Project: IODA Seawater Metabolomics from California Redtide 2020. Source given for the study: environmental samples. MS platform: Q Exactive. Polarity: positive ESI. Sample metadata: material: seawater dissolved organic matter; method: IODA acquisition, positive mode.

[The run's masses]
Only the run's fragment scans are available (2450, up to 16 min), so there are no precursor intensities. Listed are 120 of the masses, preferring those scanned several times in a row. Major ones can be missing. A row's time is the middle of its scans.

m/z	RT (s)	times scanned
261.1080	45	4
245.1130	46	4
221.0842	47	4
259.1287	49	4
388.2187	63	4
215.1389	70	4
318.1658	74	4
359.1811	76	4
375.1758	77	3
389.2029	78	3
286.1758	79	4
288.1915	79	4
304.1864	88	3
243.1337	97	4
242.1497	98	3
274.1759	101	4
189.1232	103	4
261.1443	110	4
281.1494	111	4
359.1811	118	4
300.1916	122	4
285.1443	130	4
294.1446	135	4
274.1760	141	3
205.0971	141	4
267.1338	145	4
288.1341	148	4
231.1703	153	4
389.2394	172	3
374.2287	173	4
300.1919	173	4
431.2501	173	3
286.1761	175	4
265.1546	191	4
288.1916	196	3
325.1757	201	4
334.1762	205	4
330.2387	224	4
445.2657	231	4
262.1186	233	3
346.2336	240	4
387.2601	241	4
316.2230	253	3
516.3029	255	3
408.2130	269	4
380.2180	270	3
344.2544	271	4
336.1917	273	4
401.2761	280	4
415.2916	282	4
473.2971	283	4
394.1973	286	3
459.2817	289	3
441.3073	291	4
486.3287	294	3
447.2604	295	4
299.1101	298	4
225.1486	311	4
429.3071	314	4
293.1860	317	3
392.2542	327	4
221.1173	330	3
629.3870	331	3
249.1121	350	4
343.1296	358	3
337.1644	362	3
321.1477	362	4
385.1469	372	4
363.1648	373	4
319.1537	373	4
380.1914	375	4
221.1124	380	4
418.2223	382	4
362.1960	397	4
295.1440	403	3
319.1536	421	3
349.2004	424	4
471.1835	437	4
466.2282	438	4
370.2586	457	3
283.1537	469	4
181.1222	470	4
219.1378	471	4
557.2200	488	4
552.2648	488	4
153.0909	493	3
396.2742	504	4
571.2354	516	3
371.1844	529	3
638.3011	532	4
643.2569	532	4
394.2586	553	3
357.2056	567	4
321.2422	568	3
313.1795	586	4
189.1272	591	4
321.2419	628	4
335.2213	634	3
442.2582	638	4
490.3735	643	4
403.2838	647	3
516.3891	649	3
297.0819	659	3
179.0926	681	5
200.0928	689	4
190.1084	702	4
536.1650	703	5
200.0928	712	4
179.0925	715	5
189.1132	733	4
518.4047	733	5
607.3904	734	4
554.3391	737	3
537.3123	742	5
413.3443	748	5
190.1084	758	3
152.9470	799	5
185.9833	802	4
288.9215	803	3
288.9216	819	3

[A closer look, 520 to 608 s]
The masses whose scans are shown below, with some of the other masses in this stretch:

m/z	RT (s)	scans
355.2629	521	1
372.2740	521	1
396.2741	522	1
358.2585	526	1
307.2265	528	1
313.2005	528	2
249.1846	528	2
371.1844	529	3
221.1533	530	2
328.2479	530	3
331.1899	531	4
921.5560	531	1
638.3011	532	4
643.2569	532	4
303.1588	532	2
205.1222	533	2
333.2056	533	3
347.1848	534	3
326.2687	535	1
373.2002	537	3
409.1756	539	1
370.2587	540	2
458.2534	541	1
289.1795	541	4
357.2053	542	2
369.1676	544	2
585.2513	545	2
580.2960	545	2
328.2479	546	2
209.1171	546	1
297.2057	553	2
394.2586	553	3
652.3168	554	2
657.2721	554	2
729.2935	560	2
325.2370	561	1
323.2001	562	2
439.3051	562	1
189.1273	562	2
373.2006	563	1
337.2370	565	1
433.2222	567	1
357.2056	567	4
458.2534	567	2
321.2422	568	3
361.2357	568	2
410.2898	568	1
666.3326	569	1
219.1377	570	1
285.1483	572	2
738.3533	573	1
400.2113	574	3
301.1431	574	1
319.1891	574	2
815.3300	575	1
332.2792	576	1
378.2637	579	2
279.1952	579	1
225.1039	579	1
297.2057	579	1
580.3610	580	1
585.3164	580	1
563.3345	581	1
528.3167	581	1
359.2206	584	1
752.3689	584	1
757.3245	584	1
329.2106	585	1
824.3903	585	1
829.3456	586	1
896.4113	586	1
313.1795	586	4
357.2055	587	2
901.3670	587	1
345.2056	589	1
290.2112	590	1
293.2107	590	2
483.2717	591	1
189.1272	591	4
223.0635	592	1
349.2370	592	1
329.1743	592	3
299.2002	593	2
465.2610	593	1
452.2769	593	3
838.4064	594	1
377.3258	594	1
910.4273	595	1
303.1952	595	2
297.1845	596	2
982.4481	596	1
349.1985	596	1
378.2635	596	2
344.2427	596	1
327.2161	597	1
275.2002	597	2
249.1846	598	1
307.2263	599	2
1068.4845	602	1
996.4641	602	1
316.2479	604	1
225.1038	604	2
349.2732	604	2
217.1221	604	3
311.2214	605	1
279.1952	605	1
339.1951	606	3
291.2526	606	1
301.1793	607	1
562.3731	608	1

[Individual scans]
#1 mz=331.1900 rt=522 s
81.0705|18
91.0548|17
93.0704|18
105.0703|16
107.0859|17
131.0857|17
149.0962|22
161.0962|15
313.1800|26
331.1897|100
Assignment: Ion formula C20H27O4+; adduct and structure open.
Peak formulas, by exact mass:
  331.1897 C20H27O4+ precursor
  313.1800 C20H25O3+ (H2O lost)
  161.0962 C11H13O+
  149.0962 C10H13O+
  107.0859 C8H11+
  105.0703 C8H9+
  93.0704 C7H9+
  91.0548 C7H7+
  81.0705 C6H9+

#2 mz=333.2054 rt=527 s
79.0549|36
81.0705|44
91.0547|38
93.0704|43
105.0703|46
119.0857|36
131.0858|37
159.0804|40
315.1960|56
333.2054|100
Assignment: Ion formula C20H29O4+; adduct and structure open.
Peak formulas, by exact mass:
  333.2054 C20H29O4+ precursor
  315.1960 C20H27O3+ (H2O lost)
  159.0804 C11H11O+
  119.0857 C9H11+
  105.0703 C8H9+
  93.0704 C7H9+
  91.0547 C7H7+
  81.0705 C6H9+
  79.0549 C6H7+

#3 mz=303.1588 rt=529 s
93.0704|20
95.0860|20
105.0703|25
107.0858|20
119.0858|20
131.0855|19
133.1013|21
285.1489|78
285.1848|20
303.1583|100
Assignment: Ion formula C18H23O4+; adduct and structure open.
Peak formulas, by exact mass:
  303.1583 C18H23O4+ precursor
  285.1489 C18H21O3+ (H2O lost)
  119.0858 C9H11+
  107.0858 C8H11+
  105.0703 C8H9+
  95.0860 C7H11+
  93.0704 C7H9+

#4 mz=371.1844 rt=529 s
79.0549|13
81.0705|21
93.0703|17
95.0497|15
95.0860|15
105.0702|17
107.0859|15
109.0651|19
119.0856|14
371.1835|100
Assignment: The ion is best explained as C22H27O5+.
Peak formulas, by exact mass:
  371.1835 C22H27O5+ precursor
  119.0856 C9H11+
  109.0651 C7H9O+
  107.0859 C8H11+
  105.0702 C8H9+
  95.0860 C7H11+
  95.0497 C6H7O+
  93.0703 C7H9+
  81.0705 C6H9+
  79.0549 C6H7+

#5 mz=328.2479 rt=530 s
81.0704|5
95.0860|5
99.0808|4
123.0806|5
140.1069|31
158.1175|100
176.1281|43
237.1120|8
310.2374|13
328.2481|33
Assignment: [M+H]+ of C18H33NO4; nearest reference CC(C)CC1NC(=O)CCCCCCCC(C)OC(=O)CC1O, or a close isomer.
Peak formulas, by exact mass:
  328.2481 C18H34NO4+ precursor
  310.2374 C18H32NO3+ (H2O lost)
  176.1281 C8H18NO3+
  158.1175 C8H16NO2+
  140.1069 C8H14NO+
  123.0806 C8H11O+

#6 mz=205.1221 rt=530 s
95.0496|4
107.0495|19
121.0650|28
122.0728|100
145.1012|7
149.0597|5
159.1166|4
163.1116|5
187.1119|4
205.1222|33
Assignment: Ion formula C13H17O2+; adduct and structure open.
Peak formulas, by exact mass:
  205.1222 C13H17O2+ precursor
  163.1116 C11H15O+ (C2H2O lost)
  159.1166 C12H15+ (CH2O2 lost)
  149.0597 C9H9O2+ (C4H8 lost)
  122.0728 C8H10O+•
  121.0650 C8H9O+ (C5H8O lost)
  107.0495 C7H7O+ (C6H10O lost)

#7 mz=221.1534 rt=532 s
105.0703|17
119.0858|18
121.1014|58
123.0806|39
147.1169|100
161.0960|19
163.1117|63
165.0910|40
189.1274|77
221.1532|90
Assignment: Ion formula C14H21O2+; adduct and structure open.
Peak formulas, by exact mass:
  221.1532 C14H21O2+ precursor
  189.1274 C13H17O+ (CH4O lost)
  165.0910 C10H13O2+ (C4H8 lost)
  163.1117 C11H15O+ (C3H6O lost)
  161.0960 C11H13O+ (C3H8O lost)
  147.1169 C11H15+ (C3H6O2 lost)
  123.0806 C8H11O+ (C6H10O lost)
  121.1014 C9H13+
  119.0858 C9H11+
  105.0703 C8H9+

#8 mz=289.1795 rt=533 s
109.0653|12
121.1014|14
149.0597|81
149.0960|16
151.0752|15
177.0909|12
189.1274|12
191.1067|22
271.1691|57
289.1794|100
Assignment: Ion formula C18H25O3+; adduct and structure open.
Peak formulas, by exact mass:
  289.1794 C18H25O3+ precursor
  271.1691 C18H23O2+ (H2O lost)
  191.1067 C12H15O2+ (C6H10O lost)
  189.1274 C13H17O+
  177.0909 C11H13O2+
  151.0752 C9H11O2+
  149.0960 C10H13O+
  149.0597 C9H9O2+
  121.1014 C9H13+
  109.0653 C7H9O+

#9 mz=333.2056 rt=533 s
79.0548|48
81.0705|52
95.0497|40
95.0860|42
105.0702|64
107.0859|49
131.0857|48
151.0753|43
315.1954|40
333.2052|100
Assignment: Ion formula C20H29O4+; adduct and structure open.
Peak formulas, by exact mass:
  333.2052 C20H29O4+ precursor
  315.1954 C20H27O3+ (H2O lost)
  151.0753 C9H11O2+
  107.0859 C8H11+
  105.0702 C8H9+
  95.0860 C7H11+
  95.0497 C6H7O+
  81.0705 C6H9+
  79.0548 C6H7+

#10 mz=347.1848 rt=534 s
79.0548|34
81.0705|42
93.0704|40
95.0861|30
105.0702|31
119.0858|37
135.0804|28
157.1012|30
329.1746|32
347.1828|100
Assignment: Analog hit: a known compound | CC1C2=CC(=O)OC2(O)CC2C1C(O)CC1C(C)(CO)CCCC21C | [M+H]+ | delta -4.0313 | -H4. Likely C20H26O5, observed as [M+H]+. Treat the relationship as a lead only.
Peak formulas, by exact mass:
  347.1828 C20H27O5+ precursor
  157.1012 C12H13+
  135.0804 C9H11O+
  119.0858 C9H11+
  105.0702 C8H9+
  95.0861 C7H11+
  93.0704 C7H9+
  81.0705 C6H9+
  79.0548 C6H7+

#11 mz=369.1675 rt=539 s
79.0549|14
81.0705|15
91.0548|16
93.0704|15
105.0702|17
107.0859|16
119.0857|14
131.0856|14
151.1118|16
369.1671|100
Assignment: Likely formula C20H26O5 ([M+Na]+, ion C20H26NaO5+). This scan alone may not settle the call.
Peak formulas, by exact mass:
  369.1671 C20H26NaO5+ precursor
  151.1118 C10H15O+
  119.0857 C9H11+
  107.0859 C8H11+
  105.0702 C8H9+
  93.0704 C7H9+
  91.0548 C7H7+
  81.0705 C6H9+
  79.0549 C6H7+

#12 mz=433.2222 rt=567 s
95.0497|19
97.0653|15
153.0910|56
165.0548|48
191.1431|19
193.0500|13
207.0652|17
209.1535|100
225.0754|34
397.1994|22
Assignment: Tentative composition C24H33O7+.
Peak formulas, by exact mass:
  225.0754 C11H13O5+
  209.1535 C13H21O2+
  207.0652 C11H11O4+
  193.0500 C10H9O4+
  191.1431 C13H19O+
  165.0548 C9H9O3+
  153.0910 C9H13O2+
  97.0653 C6H9O+
  95.0497 C6H7O+
Structure candidates for C24H32O7 [M+H]+, most likely first:
  0.09 Melleolide B, COc1cc(C)c(C(=O)OC2CC3(C)C4C(C=C(CO)C23O)CC(C)(C)C4O)c(O)c1
  0.03 Melleolide G, COc1cc(C)c(C(=O)OC2CC3(C)C4CC(C)(CO)CC4C=C(CO)C23O)c(O)c1
  0.88 other

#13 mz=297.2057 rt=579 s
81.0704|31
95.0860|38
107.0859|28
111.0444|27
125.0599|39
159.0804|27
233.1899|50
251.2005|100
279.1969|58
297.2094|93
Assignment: Losses from the precursor: CH2O2 to 251.2005, CH2O2 + H2O to 233.1899. Small ions: 125.0599 C7H9O2+, 111.0444 C6H7O2+, 107.0859 C8H11+, 95.0860 C7H11+, 81.0704 C6H9+.

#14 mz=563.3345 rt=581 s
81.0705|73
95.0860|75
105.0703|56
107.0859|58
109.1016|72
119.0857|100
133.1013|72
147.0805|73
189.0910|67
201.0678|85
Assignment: Ranked ion formulas (unconfirmed): C28H52O9P+ 0.32. Small ions: 119.0857 C9H11+, 109.1016 C8H13+, 107.0859 C8H11+, 105.0703 C8H9+, 95.0860 C7H11+, 81.0705 C6H9+.

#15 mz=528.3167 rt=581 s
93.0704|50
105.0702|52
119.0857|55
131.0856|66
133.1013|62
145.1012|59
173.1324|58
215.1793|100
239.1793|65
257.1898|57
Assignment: Tentative composition C27H46NO9+.
Peak formulas, by exact mass:
  257.1898 C18H25O+
  239.1793 C18H23+
  215.1793 C16H23+
  173.1324 C13H17+
  119.0857 C9H11+
  105.0702 C8H9+
  93.0704 C7H9+

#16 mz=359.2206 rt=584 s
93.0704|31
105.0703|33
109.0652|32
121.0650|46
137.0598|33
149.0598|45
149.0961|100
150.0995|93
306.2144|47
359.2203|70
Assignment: Likely formula C20H32O4 ([M+Na]+, ion C20H32NaO4+). This ion alone may not settle the call.
Peak formulas, by exact mass:
  359.2203 C20H32NaO4+ precursor
  149.0961 C10H13O+
  149.0598 C9H9O2+
  137.0598 C8H9O2+
  121.0650 C8H9O+
  109.0652 C7H9O+
  105.0703 C8H9+
  93.0704 C7H9+

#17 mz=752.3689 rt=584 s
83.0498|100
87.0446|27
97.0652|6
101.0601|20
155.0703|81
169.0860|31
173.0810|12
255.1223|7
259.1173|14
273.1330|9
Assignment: Likely formula C34H54O17 ([M+NH4]+, ion C34H58NO17+).
Peak formulas, by exact mass:
  273.1330 C13H21O6+
  259.1173 C12H19O6+
  255.1223 C13H19O5+
  173.0810 C8H13O4+
  169.0860 C9H13O3+
  155.0703 C8H11O3+
  101.0601 C5H9O2+
  97.0652 C6H9O+
  87.0446 C4H7O2+
  83.0498 C5H7O+
Structure candidates for C34H54O17 [M+NH4]+, most likely first:
  0.10 CCOC(=O)CC(C)OC(=O)CC(C)OC(=O)CC(C)OC(=O)CC(C)OC(=O)CC(C)OC(=O)CC(C)OC(=O)CC(C)OC(=O)CC(C)O (in silico)
  0.90 other

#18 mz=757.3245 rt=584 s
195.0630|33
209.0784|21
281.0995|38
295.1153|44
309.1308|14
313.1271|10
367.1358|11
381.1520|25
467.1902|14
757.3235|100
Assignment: Comes out with scan 17, and the two masses fit one molecule, C34H54O17, as [M+NH4]+ there and [M+Na]+ here. That would make the ion C34H54NaO17+.
Peak formulas, by exact mass:
  757.3235 C34H54NaO17+ precursor
  381.1520 C17H26NaO8+
  367.1358 C16H24NaO8+
  313.1271 C13H22NaO7+
  309.1308 C14H22NaO6+
  295.1153 C13H20NaO6+
  281.0995 C12H18NaO6+
  209.0784 C9H14NaO4+
  195.0630 C8H12NaO4+

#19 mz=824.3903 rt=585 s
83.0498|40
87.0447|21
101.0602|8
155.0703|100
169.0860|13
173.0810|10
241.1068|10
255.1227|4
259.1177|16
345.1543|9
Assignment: Likely formula C37H58O19 ([M+NH4]+, ion C37H62NO19+).
Peak formulas, by exact mass:
  345.1543 C16H25O8+
  259.1177 C12H19O6+
  255.1227 C13H19O5+
  241.1068 C12H17O5+
  173.0810 C8H13O4+
  169.0860 C9H13O3+
  155.0703 C8H11O3+
  101.0602 C5H9O2+
  87.0447 C4H7O2+
  83.0498 C5H7O+
Structure candidates for C37H58O19 [M+NH4]+, most likely first:
  0.11 COC(=O)CC(C)OC(=O)CC(C)OC(=O)CC(C)OC(=O)CC(C)OC(=O)CC(C)OC(=O)CC(C)OC(=O)CC(C)OC(=O)CC(C)OC(=O)CC(C)O (in silico)
  0.89 other

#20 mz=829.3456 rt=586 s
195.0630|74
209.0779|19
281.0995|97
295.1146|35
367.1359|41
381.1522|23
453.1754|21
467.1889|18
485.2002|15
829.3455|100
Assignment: Appears at about the same time as scan 19, and the two masses fit one molecule, C37H58O19, as [M+NH4]+ there and [M+Na]+ here. That would make the ion C37H58NaO19+.
Peak formulas, by exact mass:
  829.3455 C37H58NaO19+ precursor
  485.2002 C21H34NaO11+
  467.1889 C21H32NaO10+
  453.1754 C22H29O10+
  381.1522 C17H26NaO8+
  367.1359 C16H24NaO8+
  295.1146 C13H20NaO6+
  281.0995 C12H18NaO6+
  209.0779 C9H14NaO4+
  195.0630 C8H12NaO4+

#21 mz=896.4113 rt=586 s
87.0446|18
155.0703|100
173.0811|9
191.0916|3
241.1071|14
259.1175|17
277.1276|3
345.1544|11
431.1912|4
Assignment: Likely CC(O)CC(=O)OC(C)CC(=O)OC(C)CC(=O)OC(C)CC(=O)OC(C)CC(=O)OC(C)CC(=O)OC(C)CC(=O)OC(C)CC(=O)OC(C)CC(=O)OC(C)CC(=O)O (C40H62O21, [M+NH4]+). Class: Carboxylic acids and derivatives.
Peak formulas, by exact mass:
  345.1544 C16H25O8+
  259.1175 C12H19O6+
  241.1071 C12H17O5+
  173.0811 C8H13O4+
  155.0703 C8H11O3+
  87.0446 C4H7O2+
Structure candidates for C40H62O21 [M+NH4]+, most likely first:
  0.71 CC(O)CC(=O)OC(C)CC(=O)OC(C)CC(=O)OC(C)CC(=O)OC(C)CC(=O)OC(C)CC(=O)OC(C)CC(=O)OC(C)CC(=O)OC(C)CC(=O)OC(C)CC(=O)O
  0.29 other

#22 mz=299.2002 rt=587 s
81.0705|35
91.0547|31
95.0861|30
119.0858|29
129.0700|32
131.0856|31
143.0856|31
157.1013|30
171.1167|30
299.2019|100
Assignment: Ion formula C20H27O2+; adduct and structure open.
Peak formulas, by exact mass:
  299.2019 C20H27O2+ precursor
  171.1167 C13H15+
  157.1013 C12H13+
  143.0856 C11H11+
  129.0700 C10H9+
  119.0858 C9H11+
  95.0861 C7H11+
  91.0547 C7H7+
  81.0705 C6H9+

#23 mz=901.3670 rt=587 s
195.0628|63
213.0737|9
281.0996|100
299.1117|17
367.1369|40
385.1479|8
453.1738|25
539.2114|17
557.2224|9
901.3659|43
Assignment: Comes out with scan 21, and the two masses fit one molecule, C40H62O21, as [M+NH4]+ there and [M+Na]+ here. Likely CC(O)CC(=O)OC(C)CC(=O)OC(C)CC(=O)OC(C)CC(=O)OC(C)CC(=O)OC(C)CC(=O)OC(C)CC(=O)OC(C)CC(=O)OC(C)CC(=O)OC(C)CC(=O)O (C40H62O21, [M+Na]+). Class: Carboxylic acids and derivatives.
Peak formulas, by exact mass:
  901.3659 C40H62NaO21+ precursor
  453.1738 C20H30NaO10+
  385.1479 C16H26NaO9+
  367.1369 C16H24NaO8+
  281.0996 C12H18NaO6+
  213.0737 C8H14NaO5+
  195.0628 C8H12NaO4+
Structure candidates for C40H62O21 [M+Na]+, most likely first:
  0.76 CC(O)CC(=O)OC(C)CC(=O)OC(C)CC(=O)OC(C)CC(=O)OC(C)CC(=O)OC(C)CC(=O)OC(C)CC(=O)OC(C)CC(=O)OC(C)CC(=O)OC(C)CC(=O)O
  0.24 other

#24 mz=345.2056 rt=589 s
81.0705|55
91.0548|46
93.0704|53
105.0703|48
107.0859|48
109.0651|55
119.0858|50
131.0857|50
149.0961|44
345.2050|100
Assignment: Ion formula C21H29O4+; adduct and structure open.
Peak formulas, by exact mass:
  345.2050 C21H29O4+ precursor
  149.0961 C10H13O+
  119.0858 C9H11+
  109.0651 C7H9O+
  107.0859 C8H11+
  105.0703 C8H9+
  93.0704 C7H9+
  91.0548 C7H7+
  81.0705 C6H9+

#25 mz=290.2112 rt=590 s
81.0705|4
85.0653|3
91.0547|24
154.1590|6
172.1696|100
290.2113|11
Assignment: Likely formula C18H27NO2 ([M+H]+, ion C18H28NO2+).
Peak formulas, by exact mass:
  290.2113 C18H28NO2+ precursor
  172.1696 C10H22NO+
  154.1590 C10H20N+
  91.0547 C7H7+

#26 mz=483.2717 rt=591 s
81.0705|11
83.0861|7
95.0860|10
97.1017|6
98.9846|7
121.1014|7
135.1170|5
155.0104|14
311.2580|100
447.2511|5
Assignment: Likely formula C22H43O9P ([M+H]+, ion C22H44O9P+).
Peak formulas, by exact mass:
  447.2511 C22H40O7P+ (2 H2O lost)
  311.2580 C19H35O3+
  155.0104 C3H8O5P+
  135.1170 C10H15+
  121.1014 C9H13+
  98.9846 H4O4P+
  97.1017 C7H13+
  95.0860 C7H11+
  83.0861 C6H11+
  81.0705 C6H9+

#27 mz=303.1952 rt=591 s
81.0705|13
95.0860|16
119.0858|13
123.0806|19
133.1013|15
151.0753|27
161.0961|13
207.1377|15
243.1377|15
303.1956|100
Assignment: Ion formula C19H27O3+; adduct and structure open.
Peak formulas, by exact mass:
  303.1956 C19H27O3+ precursor
  243.1377 C16H19O2+ (C3H8O lost)
  207.1377 C13H19O2+ (C6H8O lost)
  161.0961 C11H13O+
  151.0753 C9H11O2+
  123.0806 C8H11O+
  119.0858 C9H11+
  95.0860 C7H11+
  81.0705 C6H9+

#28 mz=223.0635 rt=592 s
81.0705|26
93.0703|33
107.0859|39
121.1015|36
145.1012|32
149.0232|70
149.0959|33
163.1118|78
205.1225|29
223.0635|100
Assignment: Small ions: 107.0859 C8H11+, 93.0703 C7H9+, 81.0705 C6H9+.

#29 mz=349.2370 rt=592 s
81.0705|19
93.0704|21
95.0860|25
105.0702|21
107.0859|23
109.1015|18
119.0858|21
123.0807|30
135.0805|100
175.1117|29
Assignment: Level 3: related to the [M+H]+ ion of terpestacin, CC1=CCC2(C)C(=O)C(=O)C(=C(C)CO)C2CCC(C)C(O)CCC(C)=CCC1, with -C4H6 (-54.0470 Da). Formula C21H32O4, [M+H]+. Treat the relationship as a lead only.
Peak formulas, by exact mass:
  175.1117 C12H15O+
  135.0805 C9H11O+
  123.0807 C8H11O+
  119.0858 C9H11+
  109.1015 C8H13+
  107.0859 C8H11+
  105.0702 C8H9+
  95.0860 C7H11+
  93.0704 C7H9+
  81.0705 C6H9+

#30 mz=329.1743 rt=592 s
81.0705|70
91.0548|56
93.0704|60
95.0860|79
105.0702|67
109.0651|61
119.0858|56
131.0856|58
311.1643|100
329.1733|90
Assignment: Ion formula C20H25O4+; adduct and structure open. This scan alone may not settle the call.
Peak formulas, by exact mass:
  329.1733 C20H25O4+ precursor
  311.1643 C20H23O3+ (H2O lost)
  119.0858 C9H11+
  109.0651 C7H9O+
  105.0702 C8H9+
  95.0860 C7H11+
  93.0704 C7H9+
  91.0548 C7H7+
  81.0705 C6H9+

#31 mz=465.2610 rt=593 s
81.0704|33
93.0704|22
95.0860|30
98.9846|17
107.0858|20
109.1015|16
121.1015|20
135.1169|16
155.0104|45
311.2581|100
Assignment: Appears at about the same time as scan 26, and the two masses fit one molecule, C22H43O9P, as [M+H]+ there and [M+H-H2O]+ here. The ion is then C22H42O8P+.
Peak formulas, by exact mass:
  311.2581 C19H35O3+
  155.0104 C3H8O5P+
  135.1169 C10H15+
  121.1015 C9H13+
  109.1015 C8H13+
  107.0858 C8H11+
  98.9846 H4O4P+
  95.0860 C7H11+
  93.0704 C7H9+
  81.0704 C6H9+

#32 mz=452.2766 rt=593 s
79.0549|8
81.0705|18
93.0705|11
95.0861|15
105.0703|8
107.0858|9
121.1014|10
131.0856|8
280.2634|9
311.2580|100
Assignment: Lipid: LPE 16:1 (C21H42NO7P, [M+H]+).
Peak formulas, by exact mass:
  311.2580 C19H35O3+
  280.2634 C18H34NO+
  121.1014 C9H13+
  107.0858 C8H11+
  105.0703 C8H9+
  95.0861 C7H11+
  93.0705 C7H9+
  81.0705 C6H9+
  79.0549 C6H7+

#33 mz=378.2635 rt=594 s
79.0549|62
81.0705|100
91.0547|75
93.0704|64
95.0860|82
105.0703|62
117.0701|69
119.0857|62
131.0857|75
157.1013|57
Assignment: Ion formula C22H36NO4+; adduct and structure open.
Peak formulas, by exact mass:
  157.1013 C12H13+
  119.0857 C9H11+
  117.0701 C9H9+
  105.0703 C8H9+
  95.0860 C7H11+
  93.0704 C7H9+
  91.0547 C7H7+
  81.0705 C6H9+
  79.0549 C6H7+

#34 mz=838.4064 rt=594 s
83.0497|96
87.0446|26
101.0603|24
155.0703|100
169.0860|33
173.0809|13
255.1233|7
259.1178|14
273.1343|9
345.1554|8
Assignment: Likely formula C38H60O19 ([M+NH4]+, ion C38H64NO19+).
Peak formulas, by exact mass:
  345.1554 C16H25O8+
  273.1343 C13H21O6+
  259.1178 C12H19O6+
  255.1233 C13H19O5+
  173.0809 C8H13O4+
  169.0860 C9H13O3+
  155.0703 C8H11O3+
  101.0603 C5H9O2+
  87.0446 C4H7O2+
  83.0497 C5H7O+

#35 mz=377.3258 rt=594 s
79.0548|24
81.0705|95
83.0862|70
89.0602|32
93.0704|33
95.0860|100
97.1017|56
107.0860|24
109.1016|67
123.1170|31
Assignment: Likely formula C21H44O5 ([M+H]+, ion C21H45O5+).
Peak formulas, by exact mass:
  123.1170 C9H15+
  109.1016 C8H13+
  107.0860 C8H11+
  97.1017 C7H13+
  95.0860 C7H11+
  93.0704 C7H9+
  83.0862 C6H11+
  81.0705 C6H9+
  79.0548 C6H7+

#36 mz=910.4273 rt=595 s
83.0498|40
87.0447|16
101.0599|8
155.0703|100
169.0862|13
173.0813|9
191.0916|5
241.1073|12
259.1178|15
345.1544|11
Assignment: Tentative composition C41H68NO21+.
Peak formulas, by exact mass:
  345.1544 C16H25O8+
  259.1178 C12H19O6+
  241.1073 C12H17O5+
  191.0916 C8H15O5+
  173.0813 C8H13O4+
  169.0862 C9H13O3+
  155.0703 C8H11O3+
  101.0599 C5H9O2+
  87.0447 C4H7O2+
  83.0498 C5H7O+

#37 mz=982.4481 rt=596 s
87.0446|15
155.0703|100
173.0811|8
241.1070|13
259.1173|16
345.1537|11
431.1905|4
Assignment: Likely formula C44H68O23 ([M+NH4]+, ion C44H72NO23+).
Peak formulas, by exact mass:
  431.1905 C20H31O10+
  345.1537 C16H25O8+
  259.1173 C12H19O6+
  241.1070 C12H17O5+
  173.0811 C8H13O4+
  155.0703 C8H11O3+
  87.0446 C4H7O2+
Structure candidates for C44H68O23 [M+NH4]+, most likely first:
  0.20 CC(O)CC(=O)OC(C)CC(=O)OC(C)CC(=O)OC(C)CC(=O)OC(C)CC(=O)OC(C)CC(=O)OC(C)CC(=O)OC(C)CC(=O)OC(C)CC(=O)OC(C)CC(=O)OC(C)CC(=O)O (in silico)
  0.80 other

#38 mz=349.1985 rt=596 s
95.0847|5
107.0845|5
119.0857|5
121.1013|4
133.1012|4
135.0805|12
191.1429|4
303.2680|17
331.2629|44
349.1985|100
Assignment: Ion formula C18H30NaO5+; adduct and structure open. This scan alone may not settle the call.

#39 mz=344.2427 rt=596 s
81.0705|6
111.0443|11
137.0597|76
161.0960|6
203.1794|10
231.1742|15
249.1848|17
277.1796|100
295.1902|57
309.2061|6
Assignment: Ion formula C18H34NO5+; adduct and structure open.
Peak formulas, by exact mass:
  309.2061 C18H29O4+ (H2O + NH3 lost)
  295.1902 C17H27O4+
  277.1796 C17H25O3+
  249.1848 C16H25O2+
  231.1742 C16H23O+
  203.1794 C15H23+
  161.0960 C11H13O+
  137.0597 C8H9O2+
  111.0443 C6H7O2+
  81.0705 C6H9+

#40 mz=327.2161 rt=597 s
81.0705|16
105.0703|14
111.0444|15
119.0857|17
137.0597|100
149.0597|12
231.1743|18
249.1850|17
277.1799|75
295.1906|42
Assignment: Ion formula C18H31O5+; adduct and structure open.
Peak formulas, by exact mass:
  295.1906 C17H27O4+ (CH4O lost)
  277.1799 C17H25O3+
  249.1850 C16H25O2+ (C2H6O3 lost)
  231.1743 C16H23O+
  149.0597 C9H9O2+
  137.0597 C8H9O2+
  119.0857 C9H11+
  111.0444 C6H7O2+
  105.0703 C8H9+
  81.0705 C6H9+

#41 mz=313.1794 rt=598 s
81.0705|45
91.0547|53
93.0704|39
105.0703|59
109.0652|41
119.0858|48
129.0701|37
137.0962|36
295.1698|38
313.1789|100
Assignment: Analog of Gestoden (C#CC1(O)C=CC2C3CC=C4CC(=O)CCC4C3CCC21CC); mass difference +1.9793, +O -CH2. Formula C20H24O3, [M+H]+. The link is tentative.
Peak formulas, by exact mass:
  313.1789 C20H25O3+ precursor
  295.1698 C20H23O2+ (H2O lost)
  129.0701 C10H9+
  119.0858 C9H11+
  109.0652 C7H9O+
  105.0703 C8H9+
  93.0704 C7H9+
  91.0547 C7H7+
  81.0705 C6H9+

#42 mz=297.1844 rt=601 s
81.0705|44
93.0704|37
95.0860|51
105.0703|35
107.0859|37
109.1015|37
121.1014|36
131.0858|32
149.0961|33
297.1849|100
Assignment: Ion formula C20H25O2+; adduct and structure open.
Peak formulas, by exact mass:
  297.1849 C20H25O2+ precursor
  149.0961 C10H13O+
  121.1014 C9H13+
  109.1015 C8H13+
  107.0859 C8H11+
  105.0703 C8H9+
  95.0860 C7H11+
  93.0704 C7H9+
  81.0705 C6H9+

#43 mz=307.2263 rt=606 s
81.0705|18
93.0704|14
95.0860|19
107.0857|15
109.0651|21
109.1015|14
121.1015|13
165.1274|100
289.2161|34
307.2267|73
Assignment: Ion formula C19H31O3+; adduct and structure open.
Peak formulas, by exact mass:
  307.2267 C19H31O3+ precursor
  289.2161 C19H29O2+ (H2O lost)
  165.1274 C11H17O+
  121.1015 C9H13+
  109.1015 C8H13+
  109.0651 C7H9O+
  107.0857 C8H11+
  95.0860 C7H11+
  93.0704 C7H9+
  81.0705 C6H9+
Structure candidates for C19H30O3 [M+H]+, most likely first:
  0.17 9-(3-methyl-5-pentylfuran-2-yl)non-8-enoic acid, CCCCCc1cc(C)c(C=CCCCCCCC(=O)O)o1
  0.83 other

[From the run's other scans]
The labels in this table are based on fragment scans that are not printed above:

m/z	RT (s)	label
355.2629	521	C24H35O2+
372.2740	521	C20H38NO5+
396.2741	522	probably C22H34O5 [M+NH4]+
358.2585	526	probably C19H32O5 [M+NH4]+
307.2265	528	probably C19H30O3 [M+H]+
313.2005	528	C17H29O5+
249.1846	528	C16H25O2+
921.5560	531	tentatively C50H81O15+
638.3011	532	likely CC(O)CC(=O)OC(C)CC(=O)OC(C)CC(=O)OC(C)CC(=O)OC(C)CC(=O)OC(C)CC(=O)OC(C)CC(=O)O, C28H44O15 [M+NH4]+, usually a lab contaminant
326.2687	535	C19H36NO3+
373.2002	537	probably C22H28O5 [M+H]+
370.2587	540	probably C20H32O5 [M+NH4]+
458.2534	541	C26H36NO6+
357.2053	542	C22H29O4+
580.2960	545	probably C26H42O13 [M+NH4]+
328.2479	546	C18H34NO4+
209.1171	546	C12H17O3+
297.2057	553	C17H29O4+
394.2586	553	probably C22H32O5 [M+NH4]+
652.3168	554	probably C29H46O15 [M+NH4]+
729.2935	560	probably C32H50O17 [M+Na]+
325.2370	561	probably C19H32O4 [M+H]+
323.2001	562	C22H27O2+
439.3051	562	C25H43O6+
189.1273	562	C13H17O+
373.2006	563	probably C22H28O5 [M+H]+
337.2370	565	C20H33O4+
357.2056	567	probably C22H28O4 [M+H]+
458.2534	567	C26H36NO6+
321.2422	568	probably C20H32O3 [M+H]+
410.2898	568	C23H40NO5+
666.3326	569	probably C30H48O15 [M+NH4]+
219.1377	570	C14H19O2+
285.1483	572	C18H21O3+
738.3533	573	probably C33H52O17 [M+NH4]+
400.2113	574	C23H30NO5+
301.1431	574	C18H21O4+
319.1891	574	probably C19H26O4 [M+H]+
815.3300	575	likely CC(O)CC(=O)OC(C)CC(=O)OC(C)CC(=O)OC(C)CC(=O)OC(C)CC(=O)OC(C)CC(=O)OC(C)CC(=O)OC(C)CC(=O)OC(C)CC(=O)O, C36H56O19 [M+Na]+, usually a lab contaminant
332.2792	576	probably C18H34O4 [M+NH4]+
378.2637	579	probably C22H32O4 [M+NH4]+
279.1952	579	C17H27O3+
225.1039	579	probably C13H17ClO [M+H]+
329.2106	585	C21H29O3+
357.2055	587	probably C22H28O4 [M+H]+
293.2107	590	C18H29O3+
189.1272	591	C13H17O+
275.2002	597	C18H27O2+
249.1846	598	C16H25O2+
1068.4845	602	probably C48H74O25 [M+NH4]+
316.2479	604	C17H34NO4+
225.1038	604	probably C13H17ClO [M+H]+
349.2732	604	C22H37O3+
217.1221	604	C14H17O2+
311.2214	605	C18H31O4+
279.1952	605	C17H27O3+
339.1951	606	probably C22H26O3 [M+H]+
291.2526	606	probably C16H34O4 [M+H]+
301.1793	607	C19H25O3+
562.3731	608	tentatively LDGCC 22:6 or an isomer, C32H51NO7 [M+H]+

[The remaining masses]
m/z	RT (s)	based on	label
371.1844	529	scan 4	C22H27O5+
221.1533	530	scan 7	C14H21O2+
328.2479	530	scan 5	tentatively CC(C)CC1NC(=O)CCCCCCCC(C)OC(=O)CC1O or an isomer, C18H33NO4 [M+H]+
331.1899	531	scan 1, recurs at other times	C20H27O4+ (perhaps background, or a peak's tail)
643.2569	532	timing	probably [M+Na]+ of the molecule that gives 638.3011 (C28H44O15), usually a lab contaminant
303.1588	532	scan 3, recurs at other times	C18H23O4+ (perhaps background, or a peak's tail)
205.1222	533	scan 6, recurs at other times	C13H17O2+ (perhaps background, or a peak's tail)
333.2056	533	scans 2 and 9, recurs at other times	C20H29O4+ (perhaps background, or a peak's tail)
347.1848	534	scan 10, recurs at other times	probably C20H26O5 [M+H]+ (perhaps background, or a peak's tail)
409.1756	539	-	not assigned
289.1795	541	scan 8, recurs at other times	C18H25O3+ (perhaps background, or a peak's tail)
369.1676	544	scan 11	probably C20H26O5 [M+Na]+
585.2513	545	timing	probably [M+Na]+ of the molecule that gives 580.2960 (C26H42O13)
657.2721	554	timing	probably [M+Na]+ of the molecule that gives 652.3168 (C29H46O15)
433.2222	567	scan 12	tentatively C24H33O7+
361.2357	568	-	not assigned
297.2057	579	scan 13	not assigned
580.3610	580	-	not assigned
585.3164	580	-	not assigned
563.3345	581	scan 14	not assigned
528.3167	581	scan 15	tentatively C27H46NO9+
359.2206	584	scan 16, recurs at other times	probably C20H32O4 [M+Na]+ (perhaps background, or a peak's tail)
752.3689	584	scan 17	probably C34H54O17 [M+NH4]+
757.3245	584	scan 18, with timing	probably [M+Na]+ of the molecule that gives 752.3689 (C34H54O17)
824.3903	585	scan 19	probably C37H58O19 [M+NH4]+
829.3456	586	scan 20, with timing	probably [M+Na]+ of the molecule that gives 824.3903 (C37H58O19)
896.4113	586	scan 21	likely CC(O)CC(=O)OC(C)CC(=O)OC(C)CC(=O)OC(C)CC(=O)OC(C)CC(=O)OC(C)CC(=O)OC(C)CC(=O)OC(C)CC(=O)OC(C)CC(=O)OC(C)CC(=O)O, C40H62O21 [M+NH4]+
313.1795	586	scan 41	probably C20H24O3 [M+H]+
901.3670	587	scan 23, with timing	probably [M+Na]+ of the molecule that gives 896.4113 (C40H62O21)
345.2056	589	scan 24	C21H29O4+
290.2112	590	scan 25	probably C18H27NO2 [M+H]+
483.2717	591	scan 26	probably C22H43O9P [M+H]+
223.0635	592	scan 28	not assigned
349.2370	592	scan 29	probably C21H32O4 [M+H]+
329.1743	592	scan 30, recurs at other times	probably C20H25O4+ (perhaps background, or a peak's tail)
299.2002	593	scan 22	C20H27O2+
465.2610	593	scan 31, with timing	probably [M+H-H2O]+ of the molecule that gives 483.2717 (C22H43O9P)
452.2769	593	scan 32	LPE 16:1, C21H42NO7P [M+H]+
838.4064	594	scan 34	probably C38H60O19 [M+NH4]+
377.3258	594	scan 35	probably C21H44O5 [M+H]+
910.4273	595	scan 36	tentatively C41H68NO21+
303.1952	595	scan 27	C19H27O3+
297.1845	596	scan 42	C20H25O2+
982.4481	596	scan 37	probably C44H68O23 [M+NH4]+
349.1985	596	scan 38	probably C18H30NaO5+
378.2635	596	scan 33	C22H36NO4+
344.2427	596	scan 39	C18H34NO5+
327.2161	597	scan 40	C18H31O5+
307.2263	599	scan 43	C19H31O3+
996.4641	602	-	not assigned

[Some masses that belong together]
- At 532 s, 2 masses probably come from one molecule, likely CC(O)CC(=O)OC(C)CC(=O)OC(C)CC(=O)OC(C)CC(=O)OC(C)CC(=O)OC(C)CC(=O)OC(C)CC(=O)O (C28H44O15), usually a lab contaminant: 638.3011 [M+NH4]+ and 643.2569 [M+Na]+.
- At 545 s, 2 masses probably come from one molecule, C26H42O13: 580.2960 [M+NH4]+ and 585.2513 [M+Na]+.
- At 554 s, 2 masses probably come from one molecule, C29H46O15: 652.3168 [M+NH4]+ and 657.2721 [M+Na]+.
- At 584 s, 2 masses probably come from one molecule, C34H54O17: 752.3689 [M+NH4]+ and 757.3245 [M+Na]+.
- At 585 s, 2 masses probably come from one molecule, C37H58O19: 824.3903 [M+NH4]+ and 829.3456 [M+Na]+.
- At 586 s, 2 masses probably come from one molecule, likely CC(O)CC(=O)OC(C)CC(=O)OC(C)CC(=O)OC(C)CC(=O)OC(C)CC(=O)OC(C)CC(=O)OC(C)CC(=O)OC(C)CC(=O)OC(C)CC(=O)OC(C)CC(=O)O (C40H62O21): 896.4113 [M+NH4]+ and 901.3670 [M+Na]+.
- At 591 s, 2 masses probably come from one molecule, C22H43O9P: 483.2717 [M+H]+ and 465.2610 [M+H-H2O]+.